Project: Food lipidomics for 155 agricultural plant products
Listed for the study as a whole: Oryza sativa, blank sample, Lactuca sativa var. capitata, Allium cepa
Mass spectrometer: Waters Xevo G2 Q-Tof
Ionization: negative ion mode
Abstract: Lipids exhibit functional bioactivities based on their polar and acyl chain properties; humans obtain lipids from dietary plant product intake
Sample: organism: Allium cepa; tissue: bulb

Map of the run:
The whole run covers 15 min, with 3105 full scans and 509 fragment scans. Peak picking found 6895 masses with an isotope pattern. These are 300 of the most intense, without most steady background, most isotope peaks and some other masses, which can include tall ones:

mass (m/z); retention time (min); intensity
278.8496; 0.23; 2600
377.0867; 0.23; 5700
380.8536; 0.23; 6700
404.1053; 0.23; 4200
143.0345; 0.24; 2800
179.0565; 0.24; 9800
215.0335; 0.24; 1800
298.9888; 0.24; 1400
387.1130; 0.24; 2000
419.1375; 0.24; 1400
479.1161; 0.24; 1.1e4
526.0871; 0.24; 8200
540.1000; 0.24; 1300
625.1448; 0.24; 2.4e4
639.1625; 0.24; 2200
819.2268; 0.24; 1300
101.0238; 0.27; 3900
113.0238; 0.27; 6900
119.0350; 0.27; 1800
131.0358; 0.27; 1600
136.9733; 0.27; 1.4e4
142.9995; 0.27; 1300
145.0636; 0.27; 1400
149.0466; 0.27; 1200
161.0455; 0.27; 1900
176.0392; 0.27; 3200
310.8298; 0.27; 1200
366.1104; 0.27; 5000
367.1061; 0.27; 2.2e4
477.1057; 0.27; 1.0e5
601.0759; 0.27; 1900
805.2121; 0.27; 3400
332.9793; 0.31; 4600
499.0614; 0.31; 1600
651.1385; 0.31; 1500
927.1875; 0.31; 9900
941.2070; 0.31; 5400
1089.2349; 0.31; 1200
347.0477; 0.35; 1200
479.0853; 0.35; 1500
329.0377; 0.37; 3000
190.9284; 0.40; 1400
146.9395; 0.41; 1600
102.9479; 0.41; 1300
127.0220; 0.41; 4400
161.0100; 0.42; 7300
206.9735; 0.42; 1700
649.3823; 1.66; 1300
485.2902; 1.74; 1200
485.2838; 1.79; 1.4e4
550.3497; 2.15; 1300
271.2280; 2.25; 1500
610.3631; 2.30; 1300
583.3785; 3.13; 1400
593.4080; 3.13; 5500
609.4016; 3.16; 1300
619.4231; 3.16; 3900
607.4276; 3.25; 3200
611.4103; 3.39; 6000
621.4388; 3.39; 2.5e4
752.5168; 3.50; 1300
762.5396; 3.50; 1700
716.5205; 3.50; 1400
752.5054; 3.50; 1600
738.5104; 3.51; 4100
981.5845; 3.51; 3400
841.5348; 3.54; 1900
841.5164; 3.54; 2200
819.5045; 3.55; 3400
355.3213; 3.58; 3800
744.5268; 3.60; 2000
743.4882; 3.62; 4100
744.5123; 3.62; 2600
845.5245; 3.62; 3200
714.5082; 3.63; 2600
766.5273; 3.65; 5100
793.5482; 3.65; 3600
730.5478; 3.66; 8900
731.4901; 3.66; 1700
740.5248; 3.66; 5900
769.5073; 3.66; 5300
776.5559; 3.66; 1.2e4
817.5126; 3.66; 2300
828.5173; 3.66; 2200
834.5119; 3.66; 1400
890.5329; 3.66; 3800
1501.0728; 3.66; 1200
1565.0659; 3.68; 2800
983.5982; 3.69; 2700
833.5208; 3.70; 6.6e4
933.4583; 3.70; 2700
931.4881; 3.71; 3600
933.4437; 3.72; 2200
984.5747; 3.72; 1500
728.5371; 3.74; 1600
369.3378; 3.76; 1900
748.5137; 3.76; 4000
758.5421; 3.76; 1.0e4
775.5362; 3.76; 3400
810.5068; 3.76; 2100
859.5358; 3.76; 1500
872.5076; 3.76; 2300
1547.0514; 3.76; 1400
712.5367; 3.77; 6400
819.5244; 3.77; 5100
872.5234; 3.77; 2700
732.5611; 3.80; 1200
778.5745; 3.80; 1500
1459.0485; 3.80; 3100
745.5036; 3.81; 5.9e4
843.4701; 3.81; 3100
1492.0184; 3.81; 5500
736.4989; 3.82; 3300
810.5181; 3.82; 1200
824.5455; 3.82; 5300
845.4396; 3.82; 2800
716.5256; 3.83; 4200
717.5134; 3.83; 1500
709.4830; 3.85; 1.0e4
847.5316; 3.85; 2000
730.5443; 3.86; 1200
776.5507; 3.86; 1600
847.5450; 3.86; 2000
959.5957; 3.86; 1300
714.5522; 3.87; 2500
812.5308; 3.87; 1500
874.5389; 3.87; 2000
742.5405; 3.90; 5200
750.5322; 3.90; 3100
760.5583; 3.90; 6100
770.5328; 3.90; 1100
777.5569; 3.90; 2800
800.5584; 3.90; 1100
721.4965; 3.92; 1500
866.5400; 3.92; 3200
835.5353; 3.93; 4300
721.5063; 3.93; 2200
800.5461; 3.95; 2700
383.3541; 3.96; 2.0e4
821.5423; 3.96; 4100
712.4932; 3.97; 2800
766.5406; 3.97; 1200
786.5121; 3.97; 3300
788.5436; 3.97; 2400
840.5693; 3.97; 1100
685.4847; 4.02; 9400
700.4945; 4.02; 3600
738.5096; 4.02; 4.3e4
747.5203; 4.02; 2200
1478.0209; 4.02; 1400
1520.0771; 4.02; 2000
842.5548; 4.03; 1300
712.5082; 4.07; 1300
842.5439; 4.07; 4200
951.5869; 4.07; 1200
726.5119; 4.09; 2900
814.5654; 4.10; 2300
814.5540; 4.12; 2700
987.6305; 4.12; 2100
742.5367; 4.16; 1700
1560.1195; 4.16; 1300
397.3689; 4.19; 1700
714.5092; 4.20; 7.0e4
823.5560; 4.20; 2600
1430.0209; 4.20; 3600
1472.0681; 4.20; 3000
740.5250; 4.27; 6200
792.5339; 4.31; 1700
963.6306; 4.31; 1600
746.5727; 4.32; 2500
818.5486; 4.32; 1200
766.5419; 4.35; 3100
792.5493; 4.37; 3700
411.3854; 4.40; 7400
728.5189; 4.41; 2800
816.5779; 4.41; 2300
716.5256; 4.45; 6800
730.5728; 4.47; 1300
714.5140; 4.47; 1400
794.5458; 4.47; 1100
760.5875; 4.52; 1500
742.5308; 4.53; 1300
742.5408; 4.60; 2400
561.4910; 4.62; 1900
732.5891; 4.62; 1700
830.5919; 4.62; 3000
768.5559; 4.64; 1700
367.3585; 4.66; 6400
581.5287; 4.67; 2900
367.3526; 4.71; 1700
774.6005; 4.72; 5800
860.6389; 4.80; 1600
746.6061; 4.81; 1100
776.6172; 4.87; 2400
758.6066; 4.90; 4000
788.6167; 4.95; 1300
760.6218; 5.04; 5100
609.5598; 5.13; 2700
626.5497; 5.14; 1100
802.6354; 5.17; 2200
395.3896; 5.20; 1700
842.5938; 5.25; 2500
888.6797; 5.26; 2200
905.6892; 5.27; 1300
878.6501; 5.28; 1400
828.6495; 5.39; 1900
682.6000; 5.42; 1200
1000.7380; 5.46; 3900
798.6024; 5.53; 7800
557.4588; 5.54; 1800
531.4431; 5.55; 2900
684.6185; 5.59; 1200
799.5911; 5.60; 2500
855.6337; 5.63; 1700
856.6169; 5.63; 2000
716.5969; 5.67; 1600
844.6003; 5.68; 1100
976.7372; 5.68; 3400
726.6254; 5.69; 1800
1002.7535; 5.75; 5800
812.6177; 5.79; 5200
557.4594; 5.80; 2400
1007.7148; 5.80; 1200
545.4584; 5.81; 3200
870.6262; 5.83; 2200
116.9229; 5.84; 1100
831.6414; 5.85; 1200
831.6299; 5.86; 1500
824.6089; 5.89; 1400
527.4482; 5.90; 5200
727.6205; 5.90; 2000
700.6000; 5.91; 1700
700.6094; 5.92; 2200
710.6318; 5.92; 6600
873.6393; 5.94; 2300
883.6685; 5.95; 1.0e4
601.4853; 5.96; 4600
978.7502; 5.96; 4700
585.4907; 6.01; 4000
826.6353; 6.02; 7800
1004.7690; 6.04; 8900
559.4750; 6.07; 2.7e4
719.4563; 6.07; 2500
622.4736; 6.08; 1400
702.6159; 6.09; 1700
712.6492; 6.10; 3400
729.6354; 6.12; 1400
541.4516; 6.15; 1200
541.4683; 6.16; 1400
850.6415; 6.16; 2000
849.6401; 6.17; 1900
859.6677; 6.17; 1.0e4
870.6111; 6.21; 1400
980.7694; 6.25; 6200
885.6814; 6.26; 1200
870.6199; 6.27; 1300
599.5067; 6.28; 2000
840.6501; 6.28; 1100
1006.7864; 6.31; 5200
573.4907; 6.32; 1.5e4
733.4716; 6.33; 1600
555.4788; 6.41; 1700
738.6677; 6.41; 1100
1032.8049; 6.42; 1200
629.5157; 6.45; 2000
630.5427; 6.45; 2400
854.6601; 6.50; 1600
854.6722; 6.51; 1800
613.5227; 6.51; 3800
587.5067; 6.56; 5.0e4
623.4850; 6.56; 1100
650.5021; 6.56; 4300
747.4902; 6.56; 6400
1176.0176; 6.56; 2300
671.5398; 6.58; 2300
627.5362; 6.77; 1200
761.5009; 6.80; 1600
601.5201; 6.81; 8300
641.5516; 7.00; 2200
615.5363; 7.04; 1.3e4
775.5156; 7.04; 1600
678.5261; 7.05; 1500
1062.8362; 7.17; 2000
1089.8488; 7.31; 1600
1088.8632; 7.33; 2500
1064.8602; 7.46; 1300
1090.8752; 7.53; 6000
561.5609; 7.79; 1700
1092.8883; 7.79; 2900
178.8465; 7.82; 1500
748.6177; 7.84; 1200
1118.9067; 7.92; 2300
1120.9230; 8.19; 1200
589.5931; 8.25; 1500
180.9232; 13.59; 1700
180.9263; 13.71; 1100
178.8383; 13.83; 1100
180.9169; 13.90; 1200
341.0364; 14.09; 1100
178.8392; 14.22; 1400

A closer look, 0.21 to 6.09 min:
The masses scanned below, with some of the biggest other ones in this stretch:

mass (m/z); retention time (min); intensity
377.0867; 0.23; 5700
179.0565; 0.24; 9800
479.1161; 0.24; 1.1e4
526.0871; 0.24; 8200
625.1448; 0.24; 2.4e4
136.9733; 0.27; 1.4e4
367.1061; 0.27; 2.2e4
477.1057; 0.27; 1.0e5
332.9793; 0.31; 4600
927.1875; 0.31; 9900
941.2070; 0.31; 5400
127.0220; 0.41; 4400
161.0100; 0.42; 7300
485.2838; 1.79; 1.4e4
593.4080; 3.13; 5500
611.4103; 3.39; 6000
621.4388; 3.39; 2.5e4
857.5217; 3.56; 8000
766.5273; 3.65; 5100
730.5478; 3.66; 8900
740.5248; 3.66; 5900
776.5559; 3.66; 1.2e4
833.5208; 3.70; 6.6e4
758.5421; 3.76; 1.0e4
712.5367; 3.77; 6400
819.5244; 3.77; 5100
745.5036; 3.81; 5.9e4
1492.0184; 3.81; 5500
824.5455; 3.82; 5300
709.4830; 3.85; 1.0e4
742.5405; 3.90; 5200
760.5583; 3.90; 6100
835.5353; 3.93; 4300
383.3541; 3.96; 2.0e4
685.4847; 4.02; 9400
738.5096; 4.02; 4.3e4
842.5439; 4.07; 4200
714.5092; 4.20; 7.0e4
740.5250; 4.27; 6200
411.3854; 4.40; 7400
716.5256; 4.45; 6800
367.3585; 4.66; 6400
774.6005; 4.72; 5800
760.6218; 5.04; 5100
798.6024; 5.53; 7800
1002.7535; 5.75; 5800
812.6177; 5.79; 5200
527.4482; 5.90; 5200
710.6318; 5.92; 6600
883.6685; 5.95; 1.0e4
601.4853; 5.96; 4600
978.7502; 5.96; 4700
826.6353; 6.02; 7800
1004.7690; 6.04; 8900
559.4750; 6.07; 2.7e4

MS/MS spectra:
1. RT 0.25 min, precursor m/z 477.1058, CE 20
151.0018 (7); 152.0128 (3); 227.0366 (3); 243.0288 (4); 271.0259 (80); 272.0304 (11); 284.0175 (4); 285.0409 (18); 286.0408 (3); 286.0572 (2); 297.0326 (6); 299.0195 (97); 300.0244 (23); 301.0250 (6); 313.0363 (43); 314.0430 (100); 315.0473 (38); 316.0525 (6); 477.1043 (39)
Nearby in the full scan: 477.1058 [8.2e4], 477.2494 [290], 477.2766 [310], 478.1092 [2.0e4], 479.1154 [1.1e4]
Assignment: [M-H]- of C22H22O12: Isorhamnetin-3-O-glucoside, COc1cc(-c2oc3cc(O)cc(O)c3c(=O)c2OC2OC(CO)C(O)C(O)C2O)ccc1O, or an isomer much like it. (p = 0.98). Likely class: Flavonoids.
Chance of each structure for C22H22O12 [M-H]-: Isorhamnetin-3-O-glucoside, COc1cc(-c2oc3cc(O)cc(O)c3c(=O)c2OC2OC(CO)C(O)C(O)C2O)ccc1O (0.44); isorhamnetin 4'-O-glucopyranoside, COc1cc(-c2oc3cc(O)cc(O)c3c(=O)c2O)ccc1OC1OC(CO)C(O)C(O)C1O (0.04); other (0.52)
Peaks: 243.0288: C13H7O5-; 285.0409: C15H9O6- loss of C7H12O6; 313.0363: C16H9O7- loss of C6H12O5; 314.0430: C16H10O7-•; 477.1043: precursor

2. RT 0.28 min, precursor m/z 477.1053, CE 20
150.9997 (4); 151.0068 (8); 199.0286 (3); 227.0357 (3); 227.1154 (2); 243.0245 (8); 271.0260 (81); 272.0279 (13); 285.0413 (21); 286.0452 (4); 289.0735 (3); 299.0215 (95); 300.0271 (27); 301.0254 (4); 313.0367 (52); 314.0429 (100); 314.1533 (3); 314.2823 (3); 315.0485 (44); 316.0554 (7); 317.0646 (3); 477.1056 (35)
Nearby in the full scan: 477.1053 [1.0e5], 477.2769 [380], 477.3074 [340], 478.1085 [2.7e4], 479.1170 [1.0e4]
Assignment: [M-H]- of C22H22O12: Isorhamnetin-3-O-glucoside, COc1cc(-c2oc3cc(O)cc(O)c3c(=O)c2OC2OC(CO)C(O)C(O)C2O)ccc1O, or an isomer much like it. (p = 0.98). Likely class: Flavonoids.
Chance of each structure for C22H22O12 [M-H]-: Isorhamnetin-3-O-glucoside, COc1cc(-c2oc3cc(O)cc(O)c3c(=O)c2OC2OC(CO)C(O)C(O)C2O)ccc1O (0.44); isorhamnetin 4'-O-glucopyranoside, COc1cc(-c2oc3cc(O)cc(O)c3c(=O)c2O)ccc1OC1OC(CO)C(O)C(O)C1O (0.04); other (0.52)
Peaks: 285.0413: C15H9O6- loss of C7H12O6; 313.0367: C16H9O7- loss of C6H12O5; 314.0429: C16H10O7-•; 477.1056: precursor

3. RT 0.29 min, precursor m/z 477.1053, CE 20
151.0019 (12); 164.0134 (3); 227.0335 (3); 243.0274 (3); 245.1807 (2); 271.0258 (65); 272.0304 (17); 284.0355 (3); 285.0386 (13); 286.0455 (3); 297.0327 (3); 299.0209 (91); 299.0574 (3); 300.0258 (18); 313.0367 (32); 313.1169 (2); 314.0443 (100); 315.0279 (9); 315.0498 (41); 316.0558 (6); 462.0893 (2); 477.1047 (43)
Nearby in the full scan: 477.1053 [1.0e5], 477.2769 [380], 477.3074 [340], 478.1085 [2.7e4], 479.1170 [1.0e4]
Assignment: [M-H]- of C22H22O12: Isorhamnetin-3-O-glucoside, COc1cc(-c2oc3cc(O)cc(O)c3c(=O)c2OC2OC(CO)C(O)C(O)C2O)ccc1O, or an isomer much like it. (p = 0.98). Likely class: Flavonoids.
Chance of each structure for C22H22O12 [M-H]-: Isorhamnetin-3-O-glucoside, COc1cc(-c2oc3cc(O)cc(O)c3c(=O)c2OC2OC(CO)C(O)C(O)C2O)ccc1O (0.44); isorhamnetin 4'-O-glucopyranoside, COc1cc(-c2oc3cc(O)cc(O)c3c(=O)c2O)ccc1OC1OC(CO)C(O)C(O)C1O (0.04); other (0.52)
Peaks: 285.0386: C15H9O6- loss of C7H12O6; 313.0367: C16H9O7- loss of C6H12O5; 314.0443: C16H10O7-•; 477.1047: precursor

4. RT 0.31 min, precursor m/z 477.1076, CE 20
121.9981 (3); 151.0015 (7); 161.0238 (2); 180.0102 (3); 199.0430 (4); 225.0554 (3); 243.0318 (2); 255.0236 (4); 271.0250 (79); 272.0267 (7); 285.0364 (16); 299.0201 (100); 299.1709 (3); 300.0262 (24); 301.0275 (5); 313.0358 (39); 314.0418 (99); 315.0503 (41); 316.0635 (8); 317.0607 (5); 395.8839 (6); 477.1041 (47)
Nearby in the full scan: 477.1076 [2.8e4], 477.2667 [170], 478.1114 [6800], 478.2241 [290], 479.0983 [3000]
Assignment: [M-H]- of C22H22O12: Isorhamnetin-3-O-glucoside, COc1cc(-c2oc3cc(O)cc(O)c3c(=O)c2OC2OC(CO)C(O)C(O)C2O)ccc1O, or an isomer much like it. (p = 0.97). Likely class: Flavonoids.
Chance of each structure for C22H22O12 [M-H]-: Isorhamnetin-3-O-glucoside, COc1cc(-c2oc3cc(O)cc(O)c3c(=O)c2OC2OC(CO)C(O)C(O)C2O)ccc1O (0.44); isorhamnetin 4'-O-glucopyranoside, COc1cc(-c2oc3cc(O)cc(O)c3c(=O)c2O)ccc1OC1OC(CO)C(O)C(O)C1O (0.04); other (0.52)
Peaks: 313.0358: C16H9O7- loss of C6H12O5; 314.0418: C16H10O7-•; 315.0503: C16H11O7- loss of C6H10O5; 477.1041: precursor

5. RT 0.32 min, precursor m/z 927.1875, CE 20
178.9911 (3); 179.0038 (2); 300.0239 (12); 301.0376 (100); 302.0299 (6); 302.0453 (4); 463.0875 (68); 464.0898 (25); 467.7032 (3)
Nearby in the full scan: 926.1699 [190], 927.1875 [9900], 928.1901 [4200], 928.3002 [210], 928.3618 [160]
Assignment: Composition C42H39O24-; not identified further. (p = 0.97).
Peaks: 301.0376: C15H9O7-; 463.0875: C21H19O12-

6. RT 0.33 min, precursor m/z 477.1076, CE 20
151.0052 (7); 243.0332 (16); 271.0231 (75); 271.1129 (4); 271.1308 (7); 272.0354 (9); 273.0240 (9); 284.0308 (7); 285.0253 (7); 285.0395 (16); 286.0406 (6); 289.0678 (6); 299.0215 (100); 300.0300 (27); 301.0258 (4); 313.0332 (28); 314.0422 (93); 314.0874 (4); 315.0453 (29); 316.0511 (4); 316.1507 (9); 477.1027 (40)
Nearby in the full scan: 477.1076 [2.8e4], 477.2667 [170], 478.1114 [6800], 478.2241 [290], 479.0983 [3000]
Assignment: [M-H]- of C22H22O12. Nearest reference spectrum Isorhamnetin-3-O-glucoside, COc1cc(-c2oc3cc(O)cc(O)c3c(=O)c2OC2OC(CO)C(O)C(O)C2O)ccc1O; the fit is partial, so an isomer is as likely. Alternative with the same formula: Rhamnetin 3-galactoside (COc1cc(O)c2c(=O)c(OC3OC(CO)C(O)C(O)C3O)c(-c3ccc(O)c(O)c3)oc2c1). Compound class: Phenylpropanoids and polyketides / Flavonoids.
Peaks: 285.0395: C15H9O6- loss of C7H12O6; 314.0422: C16H10O7-•; 477.1027: precursor

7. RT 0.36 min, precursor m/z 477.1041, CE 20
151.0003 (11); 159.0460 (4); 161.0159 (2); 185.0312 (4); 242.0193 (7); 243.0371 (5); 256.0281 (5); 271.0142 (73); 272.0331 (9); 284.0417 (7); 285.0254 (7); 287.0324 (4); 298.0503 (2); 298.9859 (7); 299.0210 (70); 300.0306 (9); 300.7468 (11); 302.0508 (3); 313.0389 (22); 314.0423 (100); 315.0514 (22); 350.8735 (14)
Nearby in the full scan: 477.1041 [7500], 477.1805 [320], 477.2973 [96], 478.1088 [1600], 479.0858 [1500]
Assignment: Likely formula C22H22O12 ([M-H]-, ion C22H21O12-). (p = 0.96). Likely class: Flavonoids.
Peaks: 159.0460: C10H7O2-; 185.0312: C4H9O8-; 243.0371: C6H11O10-; 285.0254: C11H9O9- loss of C11H12O3; 313.0389: C9H13O12- loss of C13H8; 314.0423: C16H10O7-•; 315.0514: C16H11O7- loss of C6H10O5

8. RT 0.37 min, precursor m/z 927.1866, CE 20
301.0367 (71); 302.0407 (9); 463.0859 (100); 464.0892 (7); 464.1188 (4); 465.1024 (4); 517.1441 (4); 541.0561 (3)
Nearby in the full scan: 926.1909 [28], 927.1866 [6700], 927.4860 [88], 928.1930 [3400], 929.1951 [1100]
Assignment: Composition C42H39O24-; not identified further. (p = 0.97).
Peaks: 301.0367: C15H9O7-; 463.0859: C21H19O12-

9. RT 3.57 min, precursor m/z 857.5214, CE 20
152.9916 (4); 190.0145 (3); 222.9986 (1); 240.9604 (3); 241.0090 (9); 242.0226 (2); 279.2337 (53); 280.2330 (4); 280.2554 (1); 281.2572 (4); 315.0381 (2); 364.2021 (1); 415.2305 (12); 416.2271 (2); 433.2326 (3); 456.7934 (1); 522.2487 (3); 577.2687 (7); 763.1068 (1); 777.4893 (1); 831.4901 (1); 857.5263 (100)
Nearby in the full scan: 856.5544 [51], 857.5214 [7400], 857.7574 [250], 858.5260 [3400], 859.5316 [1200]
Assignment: Tentative: PI 18:2_18:2 (C45H79O13P, [M-H]-). Compound class: phosphatidylinositol.
Peaks: 279.2337: C18H31O2-; 857.5263: precursor

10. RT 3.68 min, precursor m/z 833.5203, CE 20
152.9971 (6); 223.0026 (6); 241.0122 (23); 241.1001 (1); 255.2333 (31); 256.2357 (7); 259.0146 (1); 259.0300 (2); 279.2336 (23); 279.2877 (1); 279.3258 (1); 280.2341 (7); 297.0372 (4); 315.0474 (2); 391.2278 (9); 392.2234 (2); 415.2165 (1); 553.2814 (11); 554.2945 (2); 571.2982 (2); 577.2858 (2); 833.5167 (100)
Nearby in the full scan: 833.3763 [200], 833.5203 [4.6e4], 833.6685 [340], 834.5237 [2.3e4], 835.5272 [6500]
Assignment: The fragments point to phosphatidylinositol: PI 16:0_18:2, C43H79O13P, [M-H]-.
Peaks: 241.0122: C6H10O8P-; 255.2333: C16H31O2-; 279.2336: C18H31O2-; 297.0372: C9H14O9P-; 553.2814: C25H46O11P-; 833.5167: precursor

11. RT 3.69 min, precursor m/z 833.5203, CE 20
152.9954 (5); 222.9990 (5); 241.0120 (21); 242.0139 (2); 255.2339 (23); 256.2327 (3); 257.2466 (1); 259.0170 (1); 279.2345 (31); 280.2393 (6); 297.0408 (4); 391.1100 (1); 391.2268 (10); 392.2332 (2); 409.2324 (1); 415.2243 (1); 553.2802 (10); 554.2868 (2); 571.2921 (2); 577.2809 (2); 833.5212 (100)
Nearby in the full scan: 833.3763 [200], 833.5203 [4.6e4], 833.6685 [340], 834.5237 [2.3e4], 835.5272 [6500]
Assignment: The fragments point to phosphatidylinositol: PI 16:0_18:2, C43H79O13P, [M-H]-.
Peaks: 152.9954: C3H6O5P-; 241.0120: C6H10O8P-; 255.2339: C16H31O2-; 257.2466: C16H33O2-; 279.2345: C18H31O2-; 297.0408: C16H9O6-; 415.2243: C21H36O6P-; 553.2802: C25H46O11P-; 571.2921: C25H48O12P-; 577.2809: C27H46O11P-; 833.5212: precursor

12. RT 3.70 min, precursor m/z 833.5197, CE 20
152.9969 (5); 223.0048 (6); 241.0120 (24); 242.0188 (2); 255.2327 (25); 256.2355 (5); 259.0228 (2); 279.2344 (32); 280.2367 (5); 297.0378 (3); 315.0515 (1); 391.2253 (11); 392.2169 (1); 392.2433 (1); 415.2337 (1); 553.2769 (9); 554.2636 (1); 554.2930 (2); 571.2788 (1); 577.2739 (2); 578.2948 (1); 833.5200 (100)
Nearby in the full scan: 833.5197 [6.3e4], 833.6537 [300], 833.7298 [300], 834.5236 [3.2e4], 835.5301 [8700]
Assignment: Level 3: PI 16:0_18:2 | C43H79O13P | [M-H]-.
Peaks: 152.9969: C3H6O5P-; 241.0120: C6H10O8P-; 255.2327: C16H31O2-; 279.2344: C18H31O2-; 297.0378: C9H14O9P-; 415.2337: C21H35O8-; 553.2769: C25H46O11P-; 577.2739: C27H46O11P-; 833.5200: precursor

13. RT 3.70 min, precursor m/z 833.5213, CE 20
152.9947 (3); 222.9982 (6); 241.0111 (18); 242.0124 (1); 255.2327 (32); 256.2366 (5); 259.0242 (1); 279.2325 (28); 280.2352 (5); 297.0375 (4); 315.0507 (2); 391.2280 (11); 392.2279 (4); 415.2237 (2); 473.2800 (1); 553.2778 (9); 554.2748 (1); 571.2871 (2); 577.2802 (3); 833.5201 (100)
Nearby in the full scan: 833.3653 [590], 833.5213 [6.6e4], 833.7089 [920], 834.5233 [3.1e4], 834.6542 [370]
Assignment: phosphatidylinositol; PI 16:0_18:2; C43H79O13P; [M-H]-. Double-bond positions are not determined.
Peaks: 152.9947: C3H6O5P-; 241.0111: C6H10O8P-; 255.2327: C16H31O2-; 279.2325: C18H31O2-; 297.0375: C9H14O9P-; 415.2237: C21H36O6P-; 553.2778: C25H46O11P-; 571.2871: C25H48O12P-; 577.2802: C27H46O11P-; 833.5201: precursor

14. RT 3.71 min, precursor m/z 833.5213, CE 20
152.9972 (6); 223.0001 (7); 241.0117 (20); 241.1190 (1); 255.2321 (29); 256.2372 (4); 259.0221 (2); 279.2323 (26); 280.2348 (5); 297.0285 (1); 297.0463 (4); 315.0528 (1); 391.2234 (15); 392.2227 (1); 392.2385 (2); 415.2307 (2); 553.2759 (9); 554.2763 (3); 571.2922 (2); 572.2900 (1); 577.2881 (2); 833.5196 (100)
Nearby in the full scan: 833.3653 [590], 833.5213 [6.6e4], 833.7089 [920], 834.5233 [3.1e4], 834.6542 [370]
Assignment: PI 16:0_18:2, C43H79O13P, [M-H]-; phosphatidylinositol by its class-specific fragments.
Peaks: 223.0001: C6H8O7P-; 241.0117: C6H10O8P-; 255.2321: C16H31O2-; 259.0221: C6H12O9P-; 279.2323: C18H31O2-; 315.0528: C16H11O7-; 391.2234: C19H36O6P-; 553.2759: C25H46O11P-; 571.2922: C25H48O12P-; 833.5196: precursor

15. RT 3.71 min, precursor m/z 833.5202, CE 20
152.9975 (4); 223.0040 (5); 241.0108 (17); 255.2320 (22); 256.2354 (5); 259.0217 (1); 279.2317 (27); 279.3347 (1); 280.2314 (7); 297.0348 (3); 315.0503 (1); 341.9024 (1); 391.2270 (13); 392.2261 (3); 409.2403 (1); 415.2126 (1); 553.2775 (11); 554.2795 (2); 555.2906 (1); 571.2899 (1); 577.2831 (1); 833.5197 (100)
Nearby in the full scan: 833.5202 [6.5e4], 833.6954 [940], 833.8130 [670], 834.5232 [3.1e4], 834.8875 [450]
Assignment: The fragments point to phosphatidylinositol: PI 16:0_18:2, C43H79O13P, [M-H]-.
Peaks: 241.0108: C6H10O8P-; 255.2320: C16H31O2-; 279.2317: C18H31O2-; 409.2403: C26H33O4-; 553.2775: C25H46O11P-; 571.2899: C25H48O12P-; 833.5197: precursor

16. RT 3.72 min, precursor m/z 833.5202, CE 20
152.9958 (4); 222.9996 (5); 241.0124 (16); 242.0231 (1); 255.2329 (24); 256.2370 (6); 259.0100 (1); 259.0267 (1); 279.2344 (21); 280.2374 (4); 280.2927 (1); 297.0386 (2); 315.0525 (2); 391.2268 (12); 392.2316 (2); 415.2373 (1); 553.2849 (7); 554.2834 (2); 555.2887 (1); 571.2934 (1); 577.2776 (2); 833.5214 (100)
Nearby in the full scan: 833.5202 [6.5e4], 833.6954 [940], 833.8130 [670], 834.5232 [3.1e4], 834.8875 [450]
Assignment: Level 3: PI 16:0_18:2 | C43H79O13P | [M-H]-.
Peaks: 152.9958: C3H6O5P-; 222.9996: C6H8O7P-; 255.2329: C16H31O2-; 259.0267: C13H7O6-; 279.2344: C18H31O2-; 315.0525: C16H11O7-; 577.2776: C27H46O11P-; 833.5214: precursor

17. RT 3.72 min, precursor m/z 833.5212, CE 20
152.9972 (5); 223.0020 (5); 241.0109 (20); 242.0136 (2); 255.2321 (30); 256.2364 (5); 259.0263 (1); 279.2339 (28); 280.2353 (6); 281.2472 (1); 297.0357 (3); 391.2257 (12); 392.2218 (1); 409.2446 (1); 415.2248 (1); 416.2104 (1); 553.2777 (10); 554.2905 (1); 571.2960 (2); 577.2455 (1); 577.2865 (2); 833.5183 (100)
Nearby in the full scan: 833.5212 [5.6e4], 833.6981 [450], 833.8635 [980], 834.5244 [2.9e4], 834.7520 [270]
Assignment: [M-H]- of PI 16:0_18:2, C43H79O13P (rule-based lipid annotation).
Peaks: 241.0109: C6H10O8P-; 255.2321: C16H31O2-; 259.0263: C13H7O6-; 279.2339: C18H31O2-; 553.2777: C25H46O11P-; 833.5183: precursor

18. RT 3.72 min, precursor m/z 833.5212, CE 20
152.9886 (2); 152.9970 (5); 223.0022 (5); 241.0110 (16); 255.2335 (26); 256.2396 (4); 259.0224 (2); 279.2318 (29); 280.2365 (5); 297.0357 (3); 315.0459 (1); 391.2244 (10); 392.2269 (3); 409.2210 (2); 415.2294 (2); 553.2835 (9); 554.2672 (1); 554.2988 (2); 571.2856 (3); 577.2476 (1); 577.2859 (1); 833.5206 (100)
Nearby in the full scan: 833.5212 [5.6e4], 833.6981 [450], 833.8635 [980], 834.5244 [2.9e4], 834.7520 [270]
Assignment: phosphatidylinositol; PI 16:0_18:2; C43H79O13P; [M-H]-.
Peaks: 152.9970: C3H6O5P-; 241.0110: C6H10O8P-; 255.2335: C16H31O2-; 259.0224: C6H12O9P-; 279.2318: C18H31O2-; 391.2244: C19H36O6P-; 409.2210: C22H33O7-; 415.2294: C28H31O3-; 571.2856: C25H48O12P-; 833.5206: precursor

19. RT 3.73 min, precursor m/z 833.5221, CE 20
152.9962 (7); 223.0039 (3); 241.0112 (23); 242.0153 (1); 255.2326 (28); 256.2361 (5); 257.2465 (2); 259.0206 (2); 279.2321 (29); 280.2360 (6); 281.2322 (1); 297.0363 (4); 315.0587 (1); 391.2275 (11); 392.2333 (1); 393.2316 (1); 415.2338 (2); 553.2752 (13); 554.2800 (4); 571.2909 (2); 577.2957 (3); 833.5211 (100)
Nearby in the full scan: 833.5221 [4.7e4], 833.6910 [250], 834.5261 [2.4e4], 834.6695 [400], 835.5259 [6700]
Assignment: The fragments point to phosphatidylinositol: PI 16:0_18:2, C43H79O13P, [M-H]-.
Peaks: 152.9962: C3H6O5P-; 241.0112: C6H10O8P-; 255.2326: C16H31O2-; 279.2321: C18H31O2-; 415.2338: C21H35O8-; 553.2752: C25H46O11P-; 571.2909: C25H48O12P-; 577.2957: C24H50O13P-; 833.5211: precursor

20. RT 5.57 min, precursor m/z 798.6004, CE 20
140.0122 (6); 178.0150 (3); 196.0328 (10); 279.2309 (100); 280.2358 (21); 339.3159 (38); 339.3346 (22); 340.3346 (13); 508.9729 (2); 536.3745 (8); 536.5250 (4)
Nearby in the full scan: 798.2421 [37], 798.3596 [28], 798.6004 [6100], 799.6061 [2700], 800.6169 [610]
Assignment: Likely formula C45H86NO8P ([M-H]-, ion C45H85NO8P-). (p = 0.96). Likely class: Glycerophospholipids.
Peaks: 140.0122: C2H7NO4P-; 279.2309: C18H31O2-; 536.3745: C27H55NO7P-

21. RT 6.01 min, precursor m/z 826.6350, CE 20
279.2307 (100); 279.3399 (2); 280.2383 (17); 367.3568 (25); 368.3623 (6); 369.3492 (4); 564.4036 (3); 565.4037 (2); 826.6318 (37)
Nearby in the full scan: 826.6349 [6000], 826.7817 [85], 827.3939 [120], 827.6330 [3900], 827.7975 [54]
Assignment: [M-H]- of PE 18:2_24:0, C47H90NO8P; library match, given at the level the spectrum supports. Double-bond positions are not determined. Class: phosphatidylethanolamine.
Peaks: 367.3568: C24H47O2-; 565.4037: C33H58O5P-; 826.6318: precursor

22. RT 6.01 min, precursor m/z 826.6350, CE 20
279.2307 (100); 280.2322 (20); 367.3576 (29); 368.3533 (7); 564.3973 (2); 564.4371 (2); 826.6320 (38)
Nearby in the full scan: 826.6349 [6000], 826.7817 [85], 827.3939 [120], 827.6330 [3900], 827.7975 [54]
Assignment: [M-H]- of PE 18:2_24:0, C47H90NO8P (rule-based lipid annotation).
Peaks: 367.3576: C24H47O2-; 368.3533: C23H46NO2-; 826.6320: precursor

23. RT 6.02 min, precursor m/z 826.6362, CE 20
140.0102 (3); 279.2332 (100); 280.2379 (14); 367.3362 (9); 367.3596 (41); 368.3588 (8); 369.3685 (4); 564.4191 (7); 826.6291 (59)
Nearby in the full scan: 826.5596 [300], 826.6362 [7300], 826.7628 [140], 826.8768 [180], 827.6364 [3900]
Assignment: Likely formula C47H90NO8P ([M-H]-, ion C47H89NO8P-). (p = 0.99). Likely class: Glycerophospholipids.
Peaks: 279.2332: C18H31O2-; 367.3362: C27H43-; 367.3596: C24H47O2-; 564.4191: C33H59NO4P-; 826.6291: precursor

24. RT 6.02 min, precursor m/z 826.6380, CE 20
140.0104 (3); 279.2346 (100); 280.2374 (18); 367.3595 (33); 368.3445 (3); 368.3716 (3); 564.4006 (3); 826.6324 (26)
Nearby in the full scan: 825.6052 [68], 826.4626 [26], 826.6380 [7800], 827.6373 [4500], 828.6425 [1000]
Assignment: phosphatidylethanolamine; PE 18:2_24:0; C47H90NO8P; [M-H]-.
Peaks: 279.2346: C18H31O2-; 367.3595: C24H47O2-; 826.6324: precursor

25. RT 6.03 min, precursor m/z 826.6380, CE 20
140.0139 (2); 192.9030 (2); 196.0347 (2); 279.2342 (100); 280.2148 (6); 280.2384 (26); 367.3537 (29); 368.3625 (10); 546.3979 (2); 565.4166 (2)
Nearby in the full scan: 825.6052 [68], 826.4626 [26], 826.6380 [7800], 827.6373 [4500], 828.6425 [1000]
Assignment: Likely formula C47H90NO8P ([M-H]-, ion C47H89NO8P-). (p = 1.00). Likely class: Glycerophospholipids.
Peaks: 279.2342: C18H31O2-; 280.2148: C13H30NO5-

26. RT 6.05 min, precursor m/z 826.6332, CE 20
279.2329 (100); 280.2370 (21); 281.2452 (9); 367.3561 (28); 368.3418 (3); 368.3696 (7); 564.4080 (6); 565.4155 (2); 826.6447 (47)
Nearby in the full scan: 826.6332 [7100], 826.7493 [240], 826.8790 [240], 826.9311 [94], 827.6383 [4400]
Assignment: phosphatidylethanolamine; PE 18:2_24:0; C47H90NO8P; [M-H]-.
Peaks: 279.2329: C18H31O2-; 367.3561: C24H47O2-

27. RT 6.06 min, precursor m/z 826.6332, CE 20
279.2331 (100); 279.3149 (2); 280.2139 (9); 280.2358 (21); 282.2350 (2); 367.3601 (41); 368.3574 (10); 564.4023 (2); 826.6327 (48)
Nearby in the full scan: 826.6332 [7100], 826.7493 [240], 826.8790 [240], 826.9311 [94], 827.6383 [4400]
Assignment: Likely formula C47H90NO8P ([M-H]-, ion C47H89NO8P-). (p = 1.00). Likely class: Glycerophospholipids.
Peaks: 279.2331: C18H31O2-; 280.2139: C13H30NO5-; 367.3601: C24H47O2-; 826.6327: precursor

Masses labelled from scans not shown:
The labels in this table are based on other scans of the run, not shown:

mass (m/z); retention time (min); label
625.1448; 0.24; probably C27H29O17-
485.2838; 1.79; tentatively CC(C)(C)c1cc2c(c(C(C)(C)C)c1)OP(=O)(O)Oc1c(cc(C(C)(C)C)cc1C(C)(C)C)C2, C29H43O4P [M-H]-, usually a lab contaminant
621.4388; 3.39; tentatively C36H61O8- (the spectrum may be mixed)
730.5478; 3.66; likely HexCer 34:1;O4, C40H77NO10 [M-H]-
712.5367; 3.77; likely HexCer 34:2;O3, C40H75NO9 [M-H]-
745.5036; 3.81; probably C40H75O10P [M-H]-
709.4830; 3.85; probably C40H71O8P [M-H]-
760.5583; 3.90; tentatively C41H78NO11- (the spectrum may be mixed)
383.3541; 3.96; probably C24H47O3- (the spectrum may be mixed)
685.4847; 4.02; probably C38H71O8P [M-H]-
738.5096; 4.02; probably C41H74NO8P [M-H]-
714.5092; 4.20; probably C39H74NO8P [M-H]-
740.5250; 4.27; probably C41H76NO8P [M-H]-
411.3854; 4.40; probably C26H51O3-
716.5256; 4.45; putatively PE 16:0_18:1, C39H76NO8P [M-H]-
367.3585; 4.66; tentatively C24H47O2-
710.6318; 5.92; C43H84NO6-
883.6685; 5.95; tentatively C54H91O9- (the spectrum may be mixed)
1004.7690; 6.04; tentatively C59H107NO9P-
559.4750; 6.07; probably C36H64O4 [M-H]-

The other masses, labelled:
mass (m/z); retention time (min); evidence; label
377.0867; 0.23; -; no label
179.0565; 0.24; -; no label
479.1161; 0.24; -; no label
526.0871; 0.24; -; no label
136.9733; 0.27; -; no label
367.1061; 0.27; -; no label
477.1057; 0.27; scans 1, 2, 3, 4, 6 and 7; Isorhamnetin-3-O-glucoside or an isomer, C22H22O12 [M-H]-
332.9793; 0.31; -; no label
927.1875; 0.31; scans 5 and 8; C42H39O24-
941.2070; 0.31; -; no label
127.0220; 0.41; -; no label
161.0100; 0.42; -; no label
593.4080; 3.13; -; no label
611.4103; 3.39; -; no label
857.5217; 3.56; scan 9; tentatively PI 18:2_18:2 or an isomer, C45H79O13P [M-H]-
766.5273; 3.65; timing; probably [M+Cl]- of the molecule that gives 730.5478 (likely HexCer 34:1;O4)
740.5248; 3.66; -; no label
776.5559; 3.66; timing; probably [M+HCOO]- of the molecule that gives 730.5478 (likely HexCer 34:1;O4)
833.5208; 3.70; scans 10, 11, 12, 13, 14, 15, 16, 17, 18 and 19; PI 16:0_18:2, C43H79O13P [M-H]-
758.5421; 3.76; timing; probably [M+HCOO]- of the molecule that gives 712.5367 (likely HexCer 34:2;O3)
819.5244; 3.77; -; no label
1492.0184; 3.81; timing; probably [2M-H]- of the molecule that gives 745.5036 (C40H75O10P)
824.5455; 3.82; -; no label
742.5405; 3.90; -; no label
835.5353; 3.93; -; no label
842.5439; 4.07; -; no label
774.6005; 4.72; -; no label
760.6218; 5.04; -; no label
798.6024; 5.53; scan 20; probably C45H86NO8P [M-H]-
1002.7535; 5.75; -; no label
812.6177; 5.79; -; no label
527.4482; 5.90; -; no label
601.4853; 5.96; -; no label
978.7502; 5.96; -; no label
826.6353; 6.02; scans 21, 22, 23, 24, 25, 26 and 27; putatively PE 18:2_24:0, C47H90NO8P [M-H]-

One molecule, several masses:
- At 3.66 min, 3 masses probably come from one molecule, likely HexCer 34:1;O4 (C40H77NO10): 730.5478 [M-H]-, 776.5559 [M+HCOO]- and 766.5273 [M+Cl]-.
- At 3.77 min, 2 masses probably come from one molecule, likely HexCer 34:2;O3 (C40H75NO9): 712.5367 [M-H]- and 758.5421 [M+HCOO]-.
- At 3.81 min, 2 masses probably come from one molecule, C40H75O10P: 745.5036 [M-H]- and 1492.0184 [2M-H]-.